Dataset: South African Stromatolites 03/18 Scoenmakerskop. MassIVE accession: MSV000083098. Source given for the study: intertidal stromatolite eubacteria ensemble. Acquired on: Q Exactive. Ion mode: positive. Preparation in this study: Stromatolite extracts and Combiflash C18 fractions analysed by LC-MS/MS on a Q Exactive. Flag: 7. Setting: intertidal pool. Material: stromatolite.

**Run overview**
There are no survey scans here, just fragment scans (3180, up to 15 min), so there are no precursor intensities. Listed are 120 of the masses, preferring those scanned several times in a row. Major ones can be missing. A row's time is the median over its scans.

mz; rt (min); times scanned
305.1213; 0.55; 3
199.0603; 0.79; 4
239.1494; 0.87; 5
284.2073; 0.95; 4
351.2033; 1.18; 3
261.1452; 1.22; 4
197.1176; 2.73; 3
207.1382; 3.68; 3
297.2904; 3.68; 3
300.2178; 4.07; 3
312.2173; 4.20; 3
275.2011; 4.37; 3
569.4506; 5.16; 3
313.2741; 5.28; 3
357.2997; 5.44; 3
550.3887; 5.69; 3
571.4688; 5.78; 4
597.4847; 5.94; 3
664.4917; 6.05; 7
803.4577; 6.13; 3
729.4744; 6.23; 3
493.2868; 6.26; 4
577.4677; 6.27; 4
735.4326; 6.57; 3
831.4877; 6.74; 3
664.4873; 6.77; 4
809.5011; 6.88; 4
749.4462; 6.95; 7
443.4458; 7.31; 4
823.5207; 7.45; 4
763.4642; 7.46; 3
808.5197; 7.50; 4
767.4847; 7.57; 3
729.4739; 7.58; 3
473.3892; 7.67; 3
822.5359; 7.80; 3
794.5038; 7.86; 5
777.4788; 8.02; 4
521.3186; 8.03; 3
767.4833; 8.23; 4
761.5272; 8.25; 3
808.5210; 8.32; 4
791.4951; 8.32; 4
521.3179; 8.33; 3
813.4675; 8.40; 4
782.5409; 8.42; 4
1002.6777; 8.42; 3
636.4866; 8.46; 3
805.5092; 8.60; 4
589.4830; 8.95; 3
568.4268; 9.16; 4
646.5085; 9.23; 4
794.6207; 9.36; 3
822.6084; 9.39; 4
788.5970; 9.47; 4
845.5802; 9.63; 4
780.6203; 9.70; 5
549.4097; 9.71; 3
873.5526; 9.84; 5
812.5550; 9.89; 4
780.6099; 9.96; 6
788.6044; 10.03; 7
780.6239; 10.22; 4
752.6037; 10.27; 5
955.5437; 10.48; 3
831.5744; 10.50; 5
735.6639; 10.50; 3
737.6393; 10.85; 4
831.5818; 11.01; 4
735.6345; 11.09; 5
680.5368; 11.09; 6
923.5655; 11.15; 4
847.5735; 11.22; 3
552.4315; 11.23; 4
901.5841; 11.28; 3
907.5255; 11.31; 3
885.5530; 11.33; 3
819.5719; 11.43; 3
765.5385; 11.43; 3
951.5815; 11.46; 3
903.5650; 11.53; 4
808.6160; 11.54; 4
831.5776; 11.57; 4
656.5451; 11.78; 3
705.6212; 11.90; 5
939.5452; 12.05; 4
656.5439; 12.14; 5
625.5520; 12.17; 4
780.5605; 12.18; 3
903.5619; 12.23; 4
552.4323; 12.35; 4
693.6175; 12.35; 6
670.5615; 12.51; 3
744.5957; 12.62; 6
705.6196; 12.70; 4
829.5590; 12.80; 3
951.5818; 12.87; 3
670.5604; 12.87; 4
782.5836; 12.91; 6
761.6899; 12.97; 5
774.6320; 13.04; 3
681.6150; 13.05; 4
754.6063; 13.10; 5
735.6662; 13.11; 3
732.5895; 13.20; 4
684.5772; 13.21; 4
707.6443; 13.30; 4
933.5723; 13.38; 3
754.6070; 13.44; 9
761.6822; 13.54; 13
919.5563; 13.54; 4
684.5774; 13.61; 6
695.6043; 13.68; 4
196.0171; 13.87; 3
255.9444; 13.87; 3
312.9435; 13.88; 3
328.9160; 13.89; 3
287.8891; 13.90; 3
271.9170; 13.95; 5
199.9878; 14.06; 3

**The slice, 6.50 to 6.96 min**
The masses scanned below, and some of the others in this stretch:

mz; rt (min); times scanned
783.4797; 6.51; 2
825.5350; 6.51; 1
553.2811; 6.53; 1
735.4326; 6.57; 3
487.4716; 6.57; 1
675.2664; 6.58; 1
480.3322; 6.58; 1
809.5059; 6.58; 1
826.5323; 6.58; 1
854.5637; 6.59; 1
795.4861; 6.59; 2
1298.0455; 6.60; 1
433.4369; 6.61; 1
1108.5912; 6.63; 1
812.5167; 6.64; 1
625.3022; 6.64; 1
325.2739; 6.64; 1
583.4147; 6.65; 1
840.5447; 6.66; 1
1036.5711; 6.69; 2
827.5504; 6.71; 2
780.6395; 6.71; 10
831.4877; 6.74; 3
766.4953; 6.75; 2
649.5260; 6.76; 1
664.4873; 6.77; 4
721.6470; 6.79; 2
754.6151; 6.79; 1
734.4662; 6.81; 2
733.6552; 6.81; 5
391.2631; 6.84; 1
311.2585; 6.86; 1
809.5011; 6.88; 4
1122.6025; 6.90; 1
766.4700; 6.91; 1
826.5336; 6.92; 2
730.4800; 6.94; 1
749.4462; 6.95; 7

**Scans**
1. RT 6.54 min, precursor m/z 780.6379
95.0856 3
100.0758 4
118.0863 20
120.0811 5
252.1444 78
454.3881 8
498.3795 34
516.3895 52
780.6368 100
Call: Best ion formula, uncertain: C46H86NO8+.

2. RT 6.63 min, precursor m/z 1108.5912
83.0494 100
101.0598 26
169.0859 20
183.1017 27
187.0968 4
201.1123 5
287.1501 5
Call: Best ion formula, uncertain: C53H90NO23+.

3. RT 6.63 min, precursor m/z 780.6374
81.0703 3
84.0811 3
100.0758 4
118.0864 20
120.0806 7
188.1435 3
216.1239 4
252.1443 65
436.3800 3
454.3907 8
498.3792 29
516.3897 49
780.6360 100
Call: Best ion formula, uncertain: C46H86NO8+.

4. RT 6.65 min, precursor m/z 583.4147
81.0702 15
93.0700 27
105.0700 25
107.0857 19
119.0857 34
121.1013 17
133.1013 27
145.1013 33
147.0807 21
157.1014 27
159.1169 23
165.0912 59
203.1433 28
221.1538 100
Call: Peaks explained: 221.1538 C14H21O2+, 165.0912 C10H13O2+, 119.0857 C9H11+. C40H55O3+; most likely C40H54O3 as [M+H]+. No structure assigned. Likely class: Prenol lipids.

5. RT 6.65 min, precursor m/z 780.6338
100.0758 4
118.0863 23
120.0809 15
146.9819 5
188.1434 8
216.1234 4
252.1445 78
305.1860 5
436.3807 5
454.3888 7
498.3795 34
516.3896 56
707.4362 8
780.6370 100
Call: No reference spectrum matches. No confident formula. Fragments with one fitting formula: 120.0809 C8H10N+, 118.0863 C5H12NO2+, 100.0758 C5H10NO+.

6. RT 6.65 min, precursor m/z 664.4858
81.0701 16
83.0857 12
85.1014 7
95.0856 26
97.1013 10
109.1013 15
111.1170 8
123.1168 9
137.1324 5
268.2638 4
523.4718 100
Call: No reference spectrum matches. No confident formula. Fragments with one fitting formula: 109.1013 C8H13+, 97.1013 C7H13+, 95.0856 C7H11+, 83.0857 C6H11+, 81.0701 C6H9+.

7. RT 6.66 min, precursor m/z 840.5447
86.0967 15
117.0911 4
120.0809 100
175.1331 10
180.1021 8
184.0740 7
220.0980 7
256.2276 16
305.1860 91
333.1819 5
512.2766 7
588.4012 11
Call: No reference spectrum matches. No confident formula. Fragments with one fitting formula: 120.0809 C8H10N+, 86.0967 C5H12N+.

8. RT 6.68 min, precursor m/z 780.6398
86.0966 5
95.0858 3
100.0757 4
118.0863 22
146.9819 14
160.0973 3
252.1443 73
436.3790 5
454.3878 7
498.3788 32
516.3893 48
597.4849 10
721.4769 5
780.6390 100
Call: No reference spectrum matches. No confident formula. Fragments with one fitting formula: 118.0863 C5H12NO2+, 100.0757 C5H10NO+, 86.0966 C5H12N+.

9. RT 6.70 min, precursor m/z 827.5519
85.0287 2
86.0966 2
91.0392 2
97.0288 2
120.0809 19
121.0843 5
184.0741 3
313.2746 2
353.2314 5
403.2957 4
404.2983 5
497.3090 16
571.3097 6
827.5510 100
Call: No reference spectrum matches. No confident formula. Fragments with one fitting formula: 120.0809 C8H10N+, 97.0288 C5H5O2+, 91.0392 C3H7O3+, 86.0966 C5H12N+, 85.0287 C4H5O2+.

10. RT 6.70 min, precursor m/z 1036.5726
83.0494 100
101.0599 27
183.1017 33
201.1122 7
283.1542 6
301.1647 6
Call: Best ion formula, uncertain: C50H86NO21+.

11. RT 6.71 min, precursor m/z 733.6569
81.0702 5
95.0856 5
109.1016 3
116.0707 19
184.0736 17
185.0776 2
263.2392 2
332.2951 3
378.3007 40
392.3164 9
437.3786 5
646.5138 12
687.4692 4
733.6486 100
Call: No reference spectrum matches. No confident formula. Fragments with one fitting formula: 116.0707 C5H10NO2+, 109.1016 C8H13+, 95.0856 C7H11+, 81.0702 C6H9+.

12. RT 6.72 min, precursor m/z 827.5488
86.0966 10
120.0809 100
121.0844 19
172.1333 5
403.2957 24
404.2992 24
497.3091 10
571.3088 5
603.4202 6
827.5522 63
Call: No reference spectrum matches. No confident formula. Fragments with one fitting formula: 120.0809 C8H10N+, 86.0966 C5H12N+.

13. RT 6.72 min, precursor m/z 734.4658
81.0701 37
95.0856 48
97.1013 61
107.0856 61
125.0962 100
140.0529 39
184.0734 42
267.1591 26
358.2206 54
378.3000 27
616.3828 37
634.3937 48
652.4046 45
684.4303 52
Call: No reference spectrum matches. Formula candidates: C41H68NO8S+ 0.10. Fragments with one fitting formula: 125.0962 C8H13O+, 107.0856 C8H11+, 97.1013 C7H13+, 95.0856 C7H11+, 81.0701 C6H9+.

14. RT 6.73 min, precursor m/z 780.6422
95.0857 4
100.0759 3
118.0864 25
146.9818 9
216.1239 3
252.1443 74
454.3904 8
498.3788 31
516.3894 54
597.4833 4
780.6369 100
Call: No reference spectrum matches. No confident formula. Fragments with one fitting formula: 118.0864 C5H12NO2+, 95.0857 C7H11+.

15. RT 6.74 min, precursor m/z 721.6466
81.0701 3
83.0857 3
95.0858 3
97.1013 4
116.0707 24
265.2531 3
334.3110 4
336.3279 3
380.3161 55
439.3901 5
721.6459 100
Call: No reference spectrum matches. Formula candidates: C44H85N2O5+ 0.37. Fragments with one fitting formula: 116.0707 C5H10NO2+, 97.1013 C7H13+, 95.0858 C7H11+, 83.0857 C6H11+.

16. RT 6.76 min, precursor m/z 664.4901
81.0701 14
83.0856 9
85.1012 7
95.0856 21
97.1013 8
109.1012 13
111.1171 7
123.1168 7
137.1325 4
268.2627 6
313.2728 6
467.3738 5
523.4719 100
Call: Assigned product ions: 523.4719 C33H63O4+, 95.0856 C7H11+, 81.0701 C6H9+. Fragments are those of a phosphatidylethanolamine. Mass fits PE 30:0, C35H70NO8P, as [M+H]+.

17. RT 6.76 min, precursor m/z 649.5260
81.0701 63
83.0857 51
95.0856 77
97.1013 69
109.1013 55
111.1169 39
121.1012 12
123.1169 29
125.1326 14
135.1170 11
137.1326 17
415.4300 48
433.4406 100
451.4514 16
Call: C36H73O9+; most likely C36H72O9 as [M+H]+. No structure assigned. Likely class: Fatty Acyls.
Ranked candidates for C36H72O9 [M+H]+:
  53% 1-(O-glucopyranosyl)-(1,3R,27S,29R)-triacontanetetrol, CC(O)CC(O)CCCCCCCCCCCCCCCCCCCCCCCC(O)CCOC1OC(CO)C(O)C(O)C1O
  47% not listed

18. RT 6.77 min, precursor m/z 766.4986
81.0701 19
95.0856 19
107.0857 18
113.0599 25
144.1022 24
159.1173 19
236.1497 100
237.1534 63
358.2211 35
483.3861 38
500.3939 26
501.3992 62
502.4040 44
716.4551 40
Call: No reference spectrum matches. No confident formula. Fragments with one fitting formula: 159.1173 C12H15+, 144.1022 C7H14NO2+, 113.0599 C6H9O2+, 95.0856 C7H11+, 81.0701 C6H9+.

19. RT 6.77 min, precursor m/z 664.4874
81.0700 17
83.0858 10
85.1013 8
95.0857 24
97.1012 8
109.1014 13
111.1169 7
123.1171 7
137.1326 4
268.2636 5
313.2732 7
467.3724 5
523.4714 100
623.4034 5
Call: Fragment formulas: 523.4714 C33H63O4+, 109.1014 C8H13+, 97.1012 C7H13+, 95.0857 C7H11+, 83.0858 C6H11+, 81.0700 C6H9+. The ion is C35H71NO8P+. Likely class: Glycerophospholipids.

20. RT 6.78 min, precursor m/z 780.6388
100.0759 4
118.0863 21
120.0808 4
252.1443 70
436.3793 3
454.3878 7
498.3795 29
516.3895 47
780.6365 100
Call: Assigned product ions: 516.3895 C28H54NO7+, 498.3795 C28H52NO6+, 252.1443 C10H22NO6+. Best ion formula, uncertain: C46H86NO8+.

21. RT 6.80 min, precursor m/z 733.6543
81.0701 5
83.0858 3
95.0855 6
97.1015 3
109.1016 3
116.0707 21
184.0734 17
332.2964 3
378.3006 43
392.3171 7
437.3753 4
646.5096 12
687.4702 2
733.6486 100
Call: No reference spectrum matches. No confident formula. Fragments with one fitting formula: 116.0707 C5H10NO2+, 109.1016 C8H13+, 97.1015 C7H13+, 95.0855 C7H11+, 81.0701 C6H9+.

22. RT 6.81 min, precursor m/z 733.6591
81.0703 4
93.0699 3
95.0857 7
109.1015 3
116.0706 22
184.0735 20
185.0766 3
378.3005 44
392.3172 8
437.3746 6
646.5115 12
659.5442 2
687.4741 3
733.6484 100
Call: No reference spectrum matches. No confident formula. Fragments with one fitting formula: 116.0706 C5H10NO2+, 109.1015 C8H13+, 95.0857 C7H11+, 93.0699 C7H9+, 81.0703 C6H9+.

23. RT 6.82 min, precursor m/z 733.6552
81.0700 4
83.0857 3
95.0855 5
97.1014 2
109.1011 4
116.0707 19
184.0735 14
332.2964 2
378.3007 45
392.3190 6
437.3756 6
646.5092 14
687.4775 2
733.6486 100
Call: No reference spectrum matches. No confident formula. Fragments with one fitting formula: 116.0707 C5H10NO2+, 109.1011 C8H13+, 95.0855 C7H11+, 83.0857 C6H11+, 81.0700 C6H9+.

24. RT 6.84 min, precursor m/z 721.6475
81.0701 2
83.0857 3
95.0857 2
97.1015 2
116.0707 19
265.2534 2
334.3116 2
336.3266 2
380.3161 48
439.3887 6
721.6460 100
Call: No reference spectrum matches. Formula candidates: C44H85N2O5+ 0.22. Fragments with one fitting formula: 116.0707 C5H10NO2+, 97.1015 C7H13+, 83.0857 C6H11+, 81.0701 C6H9+.

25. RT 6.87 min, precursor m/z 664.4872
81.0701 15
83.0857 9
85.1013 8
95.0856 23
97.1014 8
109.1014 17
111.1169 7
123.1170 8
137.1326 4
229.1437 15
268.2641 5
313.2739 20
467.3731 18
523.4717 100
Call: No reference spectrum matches. No confident formula. Fragments with one fitting formula: 109.1014 C8H13+, 97.1014 C7H13+, 95.0856 C7H11+, 83.0857 C6H11+, 81.0701 C6H9+.

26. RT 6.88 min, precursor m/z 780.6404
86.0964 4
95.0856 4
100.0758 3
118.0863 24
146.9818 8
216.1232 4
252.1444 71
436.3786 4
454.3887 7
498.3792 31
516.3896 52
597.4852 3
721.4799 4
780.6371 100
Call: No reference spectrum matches. No confident formula. Fragments with one fitting formula: 118.0863 C5H12NO2+, 95.0856 C7H11+, 86.0964 C5H12N+.

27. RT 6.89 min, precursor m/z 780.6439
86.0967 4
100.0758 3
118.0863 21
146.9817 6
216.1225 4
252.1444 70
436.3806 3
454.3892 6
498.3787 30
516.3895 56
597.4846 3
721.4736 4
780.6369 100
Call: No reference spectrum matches. No confident formula. Fragments with one fitting formula: 118.0863 C5H12NO2+, 86.0967 C5H12N+.

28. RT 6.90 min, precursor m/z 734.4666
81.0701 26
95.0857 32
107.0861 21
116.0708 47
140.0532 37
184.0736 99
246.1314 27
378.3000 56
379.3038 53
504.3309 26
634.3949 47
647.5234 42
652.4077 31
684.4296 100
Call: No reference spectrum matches. No confident formula. Fragments with one fitting formula: 116.0708 C5H10NO2+, 107.0861 C8H11+, 95.0857 C7H11+, 81.0701 C6H9+.

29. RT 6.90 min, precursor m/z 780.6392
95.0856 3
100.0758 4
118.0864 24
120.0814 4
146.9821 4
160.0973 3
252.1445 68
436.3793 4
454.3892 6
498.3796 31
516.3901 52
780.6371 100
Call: Fragments: 516.3901 C28H54NO7+, 252.1445 C10H22NO6+. Best ion formula, uncertain: C46H86NO8+.

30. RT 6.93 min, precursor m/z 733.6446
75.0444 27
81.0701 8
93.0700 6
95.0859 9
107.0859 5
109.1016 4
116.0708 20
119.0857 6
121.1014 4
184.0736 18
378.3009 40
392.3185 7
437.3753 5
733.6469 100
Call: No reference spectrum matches. Formula candidates: C45H85N2O5+ 0.26. Fragments with one fitting formula: 119.0857 C9H11+, 116.0708 C5H10NO2+, 95.0859 C7H11+, 81.0701 C6H9+, 75.0444 C3H7O2+.

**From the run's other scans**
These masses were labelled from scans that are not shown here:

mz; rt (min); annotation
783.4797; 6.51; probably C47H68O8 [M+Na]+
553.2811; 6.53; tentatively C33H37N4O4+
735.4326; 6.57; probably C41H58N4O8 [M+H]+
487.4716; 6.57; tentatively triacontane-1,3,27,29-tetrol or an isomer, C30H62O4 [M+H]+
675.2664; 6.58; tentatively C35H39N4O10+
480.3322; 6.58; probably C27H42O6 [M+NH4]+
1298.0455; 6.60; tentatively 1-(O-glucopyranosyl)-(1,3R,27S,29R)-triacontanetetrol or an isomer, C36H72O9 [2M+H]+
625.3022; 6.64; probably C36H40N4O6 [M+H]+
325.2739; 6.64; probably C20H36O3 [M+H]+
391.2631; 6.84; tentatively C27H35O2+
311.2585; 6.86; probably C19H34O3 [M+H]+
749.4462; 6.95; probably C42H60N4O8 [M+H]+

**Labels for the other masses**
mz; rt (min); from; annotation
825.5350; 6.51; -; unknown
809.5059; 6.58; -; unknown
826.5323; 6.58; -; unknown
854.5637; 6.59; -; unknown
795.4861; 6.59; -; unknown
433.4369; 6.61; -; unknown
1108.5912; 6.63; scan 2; tentatively C53H90NO23+
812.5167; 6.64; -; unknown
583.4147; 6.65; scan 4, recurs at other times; probably C40H54O3 [M+H]+ (perhaps background, or a peak's tail)
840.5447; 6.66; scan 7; unknown
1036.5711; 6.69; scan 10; tentatively C50H86NO21+
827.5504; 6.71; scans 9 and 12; unknown
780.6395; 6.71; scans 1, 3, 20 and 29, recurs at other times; tentatively C46H86NO8+ (perhaps background, or a peak's tail)
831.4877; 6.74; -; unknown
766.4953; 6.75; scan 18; unknown
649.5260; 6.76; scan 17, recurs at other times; probably C36H72O9 [M+H]+ (perhaps background, or a peak's tail)
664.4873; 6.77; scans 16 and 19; PE 30:0, C35H70NO8P [M+H]+
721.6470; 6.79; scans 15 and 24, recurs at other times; unknown (perhaps background, or a peak's tail)
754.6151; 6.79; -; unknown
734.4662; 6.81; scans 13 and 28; unknown
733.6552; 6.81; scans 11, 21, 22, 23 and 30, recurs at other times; unknown (perhaps background, or a peak's tail)
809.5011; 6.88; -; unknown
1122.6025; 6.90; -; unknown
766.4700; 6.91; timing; probably [M+NH4]+ of the molecule that gives 749.4462 (C42H60N4O8)
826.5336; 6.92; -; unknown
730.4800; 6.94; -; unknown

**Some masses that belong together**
- At 6.95 min, 2 masses probably come from one molecule, C42H60N4O8: 749.4462 [M+H]+ and 766.4700 [M+NH4]+.